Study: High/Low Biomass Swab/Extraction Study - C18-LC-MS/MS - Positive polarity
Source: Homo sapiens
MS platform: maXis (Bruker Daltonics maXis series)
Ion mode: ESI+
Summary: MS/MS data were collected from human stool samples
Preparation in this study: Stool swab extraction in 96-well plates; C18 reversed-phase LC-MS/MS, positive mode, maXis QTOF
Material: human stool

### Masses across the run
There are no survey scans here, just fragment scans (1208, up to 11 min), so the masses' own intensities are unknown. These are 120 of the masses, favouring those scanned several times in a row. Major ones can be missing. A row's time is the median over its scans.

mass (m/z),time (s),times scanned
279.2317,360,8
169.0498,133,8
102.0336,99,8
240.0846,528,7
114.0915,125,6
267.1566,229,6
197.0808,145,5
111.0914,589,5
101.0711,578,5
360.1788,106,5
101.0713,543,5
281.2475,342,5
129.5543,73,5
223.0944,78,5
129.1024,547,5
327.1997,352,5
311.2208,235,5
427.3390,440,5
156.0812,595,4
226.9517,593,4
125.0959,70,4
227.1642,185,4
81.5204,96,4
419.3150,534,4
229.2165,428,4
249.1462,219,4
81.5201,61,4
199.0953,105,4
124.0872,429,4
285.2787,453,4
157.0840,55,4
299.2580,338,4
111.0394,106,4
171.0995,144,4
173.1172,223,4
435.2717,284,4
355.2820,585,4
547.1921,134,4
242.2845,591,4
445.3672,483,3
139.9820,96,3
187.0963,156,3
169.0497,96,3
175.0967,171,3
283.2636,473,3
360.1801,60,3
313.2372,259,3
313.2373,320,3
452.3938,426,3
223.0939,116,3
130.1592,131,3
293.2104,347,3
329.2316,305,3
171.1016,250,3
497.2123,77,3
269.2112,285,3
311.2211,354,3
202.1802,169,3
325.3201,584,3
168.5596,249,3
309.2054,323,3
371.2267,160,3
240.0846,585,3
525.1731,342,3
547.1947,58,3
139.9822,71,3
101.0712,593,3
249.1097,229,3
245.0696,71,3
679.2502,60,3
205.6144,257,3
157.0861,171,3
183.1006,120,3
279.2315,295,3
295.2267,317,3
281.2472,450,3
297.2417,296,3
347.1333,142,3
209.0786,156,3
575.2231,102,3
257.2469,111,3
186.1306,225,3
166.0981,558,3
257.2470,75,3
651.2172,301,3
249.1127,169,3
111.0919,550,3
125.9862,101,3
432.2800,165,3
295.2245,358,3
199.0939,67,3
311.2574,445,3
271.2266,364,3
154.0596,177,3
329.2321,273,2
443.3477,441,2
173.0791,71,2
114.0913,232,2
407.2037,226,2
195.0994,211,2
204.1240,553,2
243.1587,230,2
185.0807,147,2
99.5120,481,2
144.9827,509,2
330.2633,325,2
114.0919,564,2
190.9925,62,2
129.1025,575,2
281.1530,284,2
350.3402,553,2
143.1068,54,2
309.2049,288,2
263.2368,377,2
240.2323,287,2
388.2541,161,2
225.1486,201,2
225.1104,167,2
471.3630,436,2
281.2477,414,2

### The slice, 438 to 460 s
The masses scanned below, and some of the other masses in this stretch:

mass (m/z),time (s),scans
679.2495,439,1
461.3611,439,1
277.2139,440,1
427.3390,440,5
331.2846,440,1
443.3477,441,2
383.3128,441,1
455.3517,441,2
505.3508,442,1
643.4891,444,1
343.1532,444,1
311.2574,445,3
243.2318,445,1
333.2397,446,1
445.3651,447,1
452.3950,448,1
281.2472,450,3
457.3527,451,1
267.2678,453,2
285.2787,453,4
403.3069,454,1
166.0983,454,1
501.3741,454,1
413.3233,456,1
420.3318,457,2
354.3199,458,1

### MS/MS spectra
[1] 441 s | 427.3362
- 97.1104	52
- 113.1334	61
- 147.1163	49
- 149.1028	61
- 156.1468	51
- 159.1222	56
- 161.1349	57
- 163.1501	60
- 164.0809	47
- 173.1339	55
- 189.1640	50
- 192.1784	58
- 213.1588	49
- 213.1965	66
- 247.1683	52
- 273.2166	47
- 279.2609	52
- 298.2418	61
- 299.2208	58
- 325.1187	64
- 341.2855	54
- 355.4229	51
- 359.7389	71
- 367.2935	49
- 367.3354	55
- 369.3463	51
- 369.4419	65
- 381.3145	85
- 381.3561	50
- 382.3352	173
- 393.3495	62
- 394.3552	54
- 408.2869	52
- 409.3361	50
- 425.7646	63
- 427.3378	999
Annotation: Precursor loses H2S to 393.3495. Low-mass fragments fit 113.1334 C8H17+.

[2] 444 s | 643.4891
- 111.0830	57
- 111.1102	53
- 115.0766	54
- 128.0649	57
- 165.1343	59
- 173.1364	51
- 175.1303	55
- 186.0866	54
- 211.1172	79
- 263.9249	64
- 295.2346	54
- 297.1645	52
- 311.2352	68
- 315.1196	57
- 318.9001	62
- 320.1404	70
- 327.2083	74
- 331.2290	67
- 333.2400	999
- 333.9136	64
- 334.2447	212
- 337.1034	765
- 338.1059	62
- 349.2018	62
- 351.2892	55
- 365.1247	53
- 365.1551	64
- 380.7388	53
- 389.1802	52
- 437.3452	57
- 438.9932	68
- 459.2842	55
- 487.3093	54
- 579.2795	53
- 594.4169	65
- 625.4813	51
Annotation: Tentative composition C38H68NaO6+. This ion alone may not settle the call. Estimated probability 0.72.
Fragment ions:
- 625.4813: C38H66NaO5+ (H2O lost)
- 331.2290: C21H31O3+
- 211.1172: C8H19O6+
- 115.0766: C6H11O2+

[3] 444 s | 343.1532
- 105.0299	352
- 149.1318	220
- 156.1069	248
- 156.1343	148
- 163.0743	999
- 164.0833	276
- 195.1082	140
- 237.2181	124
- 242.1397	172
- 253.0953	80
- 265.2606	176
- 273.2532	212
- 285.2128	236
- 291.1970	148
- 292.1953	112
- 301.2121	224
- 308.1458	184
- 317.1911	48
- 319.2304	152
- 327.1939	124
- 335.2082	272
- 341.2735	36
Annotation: Tentatively Di(propylene glycol) dibenzoate, CC(COCC(C)OC(=O)c1ccccc1)OC(=O)c1ccccc1 (C20H22O5, [M+H]+). Much of the strong signal is not assigned to this ion.

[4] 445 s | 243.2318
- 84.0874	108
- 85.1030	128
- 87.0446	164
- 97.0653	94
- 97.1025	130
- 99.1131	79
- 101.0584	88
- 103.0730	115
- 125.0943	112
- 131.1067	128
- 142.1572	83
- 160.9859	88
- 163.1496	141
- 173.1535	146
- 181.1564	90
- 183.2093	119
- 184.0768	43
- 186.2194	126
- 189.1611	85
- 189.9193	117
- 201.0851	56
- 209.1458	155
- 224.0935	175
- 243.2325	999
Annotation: Tentative composition C15H31O2+. This scan alone may not settle the call.

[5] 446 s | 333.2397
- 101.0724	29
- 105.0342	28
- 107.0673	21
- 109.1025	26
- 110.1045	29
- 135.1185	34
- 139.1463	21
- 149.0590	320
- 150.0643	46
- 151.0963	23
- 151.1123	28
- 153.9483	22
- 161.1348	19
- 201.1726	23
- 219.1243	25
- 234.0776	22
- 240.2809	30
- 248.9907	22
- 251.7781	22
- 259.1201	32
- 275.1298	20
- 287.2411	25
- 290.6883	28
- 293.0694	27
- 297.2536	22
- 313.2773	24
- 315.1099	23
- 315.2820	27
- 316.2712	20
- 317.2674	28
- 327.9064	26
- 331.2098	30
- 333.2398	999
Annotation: Tentative composition C19H34NaO3+. This ion alone may not settle the call.

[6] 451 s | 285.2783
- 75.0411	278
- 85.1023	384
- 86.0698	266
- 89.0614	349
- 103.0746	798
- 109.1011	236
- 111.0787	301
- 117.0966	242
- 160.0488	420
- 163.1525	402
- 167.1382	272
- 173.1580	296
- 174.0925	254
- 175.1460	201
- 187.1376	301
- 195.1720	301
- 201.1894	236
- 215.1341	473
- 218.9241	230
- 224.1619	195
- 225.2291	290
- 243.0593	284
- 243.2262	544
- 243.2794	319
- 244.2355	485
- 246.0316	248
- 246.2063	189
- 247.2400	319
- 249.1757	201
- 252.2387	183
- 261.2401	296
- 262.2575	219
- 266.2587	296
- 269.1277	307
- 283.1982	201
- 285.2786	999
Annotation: Tentative composition C18H37O2+. Much of the strong signal is not assigned to this ion.

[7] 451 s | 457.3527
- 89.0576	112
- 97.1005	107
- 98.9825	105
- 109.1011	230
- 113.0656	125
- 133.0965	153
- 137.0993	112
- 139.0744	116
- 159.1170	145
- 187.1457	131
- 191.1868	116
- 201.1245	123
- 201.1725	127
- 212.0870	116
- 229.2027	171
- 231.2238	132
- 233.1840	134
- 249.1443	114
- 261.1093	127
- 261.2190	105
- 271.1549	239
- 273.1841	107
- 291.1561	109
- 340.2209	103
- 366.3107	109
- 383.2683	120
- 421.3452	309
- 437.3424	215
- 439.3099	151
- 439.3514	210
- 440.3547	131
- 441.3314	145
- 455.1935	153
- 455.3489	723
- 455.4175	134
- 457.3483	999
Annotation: The ion is C24H50NaO6+. This ion alone may not settle the call. Much of the strong signal is not assigned to this ion.

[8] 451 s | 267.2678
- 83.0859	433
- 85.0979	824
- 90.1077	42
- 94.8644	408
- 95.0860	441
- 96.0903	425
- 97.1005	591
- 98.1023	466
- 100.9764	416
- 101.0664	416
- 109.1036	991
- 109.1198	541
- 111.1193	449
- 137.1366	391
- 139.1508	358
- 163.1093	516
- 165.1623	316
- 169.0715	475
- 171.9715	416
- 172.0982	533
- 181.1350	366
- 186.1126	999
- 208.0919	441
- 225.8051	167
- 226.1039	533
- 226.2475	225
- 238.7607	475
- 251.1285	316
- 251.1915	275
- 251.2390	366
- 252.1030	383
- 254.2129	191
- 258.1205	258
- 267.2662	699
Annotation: The ion is C18H35O+. This scan alone may not settle the call. Much of the strong signal is not assigned to this ion.

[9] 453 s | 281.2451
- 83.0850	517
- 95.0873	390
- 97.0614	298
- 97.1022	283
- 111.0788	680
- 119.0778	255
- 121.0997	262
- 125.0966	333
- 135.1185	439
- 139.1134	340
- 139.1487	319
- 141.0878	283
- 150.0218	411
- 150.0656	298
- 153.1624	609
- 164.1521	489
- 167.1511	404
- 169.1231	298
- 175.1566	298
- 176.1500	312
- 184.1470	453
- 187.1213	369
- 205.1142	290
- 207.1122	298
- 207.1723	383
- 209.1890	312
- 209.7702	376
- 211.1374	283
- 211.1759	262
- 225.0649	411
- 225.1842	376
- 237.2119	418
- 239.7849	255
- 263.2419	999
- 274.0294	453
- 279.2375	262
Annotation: Tentative composition C18H33O2+. This scan alone may not settle the call. Much of the strong signal is not assigned to this ion.

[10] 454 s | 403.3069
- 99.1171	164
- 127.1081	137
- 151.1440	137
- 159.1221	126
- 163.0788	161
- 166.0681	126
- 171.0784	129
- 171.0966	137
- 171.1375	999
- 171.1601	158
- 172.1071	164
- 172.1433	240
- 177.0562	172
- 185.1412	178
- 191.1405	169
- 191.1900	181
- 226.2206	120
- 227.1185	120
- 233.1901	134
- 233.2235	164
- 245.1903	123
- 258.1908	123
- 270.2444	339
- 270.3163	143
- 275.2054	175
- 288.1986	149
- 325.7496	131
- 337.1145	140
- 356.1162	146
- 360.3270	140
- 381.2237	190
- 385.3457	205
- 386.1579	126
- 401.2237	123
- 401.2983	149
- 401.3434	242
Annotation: [M+H]+ of C22H42O6; a weak lead is Triethylene glycol bis(2-ethylhexanoate), CCCCC(CC)C(=O)OCCOCCOCCOC(=O)C(CC)CCCC or something close to it. Much of the strong signal is not assigned to this ion.

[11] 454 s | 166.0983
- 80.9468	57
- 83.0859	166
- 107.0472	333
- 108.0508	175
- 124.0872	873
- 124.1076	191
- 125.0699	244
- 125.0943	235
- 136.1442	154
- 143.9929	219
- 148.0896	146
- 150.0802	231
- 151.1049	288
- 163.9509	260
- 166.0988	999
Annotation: C8H12N3O+; most likely C8H11N3O as [M+H]+. No structure assigned. This scan alone may not settle the call. Estimated probability 0.82.
Fragment ions:
- 166.0988: C8H12N3O+ (precursor)
- 125.0699: C6H9N2O+ (C2H3N lost)
- 124.0872: C6H10N3+ (C2H2O lost)
- 83.0859: C6H11+ (C2HN3O lost)

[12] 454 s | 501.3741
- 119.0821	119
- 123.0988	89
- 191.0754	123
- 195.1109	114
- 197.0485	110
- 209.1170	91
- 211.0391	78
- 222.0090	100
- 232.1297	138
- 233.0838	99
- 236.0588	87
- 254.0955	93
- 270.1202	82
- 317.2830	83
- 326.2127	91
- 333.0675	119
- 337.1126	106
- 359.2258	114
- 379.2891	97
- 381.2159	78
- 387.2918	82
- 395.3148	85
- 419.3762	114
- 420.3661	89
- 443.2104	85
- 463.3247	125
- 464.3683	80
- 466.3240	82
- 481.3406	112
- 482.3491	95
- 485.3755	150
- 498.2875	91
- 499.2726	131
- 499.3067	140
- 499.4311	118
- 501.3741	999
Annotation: Tentative composition C26H54NaO7+. This ion alone may not settle the call.

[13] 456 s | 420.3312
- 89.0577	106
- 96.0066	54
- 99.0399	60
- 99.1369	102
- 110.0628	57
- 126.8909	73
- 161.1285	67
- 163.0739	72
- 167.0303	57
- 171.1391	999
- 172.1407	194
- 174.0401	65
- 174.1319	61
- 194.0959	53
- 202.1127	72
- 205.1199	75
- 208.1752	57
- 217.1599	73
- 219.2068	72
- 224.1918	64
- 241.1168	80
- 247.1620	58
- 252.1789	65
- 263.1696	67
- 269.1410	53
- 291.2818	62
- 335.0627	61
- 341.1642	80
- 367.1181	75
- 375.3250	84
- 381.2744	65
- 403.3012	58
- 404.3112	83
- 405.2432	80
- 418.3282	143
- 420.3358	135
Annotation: [M+NH4]+ of C22H42O6; a weak lead is Triethylene glycol bis(2-ethylhexanoate), CCCCC(CC)C(=O)OCCOCCOCCOC(=O)C(CC)CCCC or something close to it. Estimated probability 0.57.
Fragment ions:
- 420.3358: C22H46NO6+ (precursor)
- 252.1789: C11H26NO5+
- 217.1599: C15H21O+
- 171.1391: C10H19O2+
Structure candidates for C22H42O6 [M+NH4]+, most likely first:
- Triethylene glycol bis(2-ethylhexanoate), CCCCC(CC)C(=O)OCCOCCOCCOC(=O)C(CC)CCCC: 43%
- other: 57%

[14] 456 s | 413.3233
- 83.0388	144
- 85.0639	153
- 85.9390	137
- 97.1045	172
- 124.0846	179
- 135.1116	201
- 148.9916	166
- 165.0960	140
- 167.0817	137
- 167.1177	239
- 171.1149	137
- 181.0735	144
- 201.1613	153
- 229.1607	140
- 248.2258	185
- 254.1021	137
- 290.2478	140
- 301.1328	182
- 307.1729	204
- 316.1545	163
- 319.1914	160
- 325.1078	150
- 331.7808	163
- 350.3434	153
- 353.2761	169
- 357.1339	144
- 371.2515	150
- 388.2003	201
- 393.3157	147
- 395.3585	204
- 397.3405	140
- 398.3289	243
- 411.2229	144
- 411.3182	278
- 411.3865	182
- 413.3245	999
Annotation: Tentative composition C22H46NaO5+. This ion alone may not settle the call. Much of the strong signal is not assigned to this ion.

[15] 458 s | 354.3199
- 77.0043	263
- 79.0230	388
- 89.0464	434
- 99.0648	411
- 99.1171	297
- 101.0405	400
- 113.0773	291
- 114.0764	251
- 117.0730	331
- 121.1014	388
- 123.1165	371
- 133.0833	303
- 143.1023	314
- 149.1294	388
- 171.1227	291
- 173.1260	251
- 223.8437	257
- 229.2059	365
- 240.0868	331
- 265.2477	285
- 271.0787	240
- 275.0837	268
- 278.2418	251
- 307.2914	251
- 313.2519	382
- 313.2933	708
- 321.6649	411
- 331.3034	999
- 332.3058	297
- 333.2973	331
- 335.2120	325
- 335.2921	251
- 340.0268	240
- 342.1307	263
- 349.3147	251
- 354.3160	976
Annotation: Low-mass fragments fit 121.1014 C9H13+, 99.1171 C7H15+.

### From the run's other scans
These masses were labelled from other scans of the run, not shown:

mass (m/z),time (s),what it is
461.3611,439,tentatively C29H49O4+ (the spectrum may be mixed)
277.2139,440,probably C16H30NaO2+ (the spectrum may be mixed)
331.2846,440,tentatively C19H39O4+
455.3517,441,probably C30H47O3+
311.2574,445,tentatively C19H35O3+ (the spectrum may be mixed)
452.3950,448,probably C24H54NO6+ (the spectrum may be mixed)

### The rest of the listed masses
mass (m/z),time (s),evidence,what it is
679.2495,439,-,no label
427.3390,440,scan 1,no label
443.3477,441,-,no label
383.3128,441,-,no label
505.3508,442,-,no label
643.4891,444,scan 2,tentatively C38H68NaO6+
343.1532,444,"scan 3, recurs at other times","tentatively Di(propylene glycol) dibenzoate, C20H22O5 [M+H]+ (the spectrum may be mixed), usually a lab contaminant (perhaps background, or a peak's tail)"
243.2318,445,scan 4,tentatively C15H31O2+
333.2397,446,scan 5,tentatively C19H34NaO3+
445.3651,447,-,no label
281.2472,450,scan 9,tentatively C18H33O2+ (the spectrum may be mixed)
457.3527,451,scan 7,probably C24H50NaO6+ (the spectrum may be mixed)
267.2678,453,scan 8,probably C18H35O+ (the spectrum may be mixed)
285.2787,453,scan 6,tentatively C18H37O2+ (the spectrum may be mixed)
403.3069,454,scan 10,"tentatively Triethylene glycol bis(2-ethylhexanoate) or an isomer, C22H42O6 [M+H]+ (the spectrum may be mixed), usually a lab contaminant"
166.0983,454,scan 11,probably C8H11N3O [M+H]+
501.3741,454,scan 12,tentatively C26H54NaO7+
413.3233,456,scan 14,tentatively C22H46NaO5+ (the spectrum may be mixed)
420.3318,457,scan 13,"tentatively Triethylene glycol bis(2-ethylhexanoate) or an isomer, C22H42O6 [M+NH4]+, usually a lab contaminant"
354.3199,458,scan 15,no label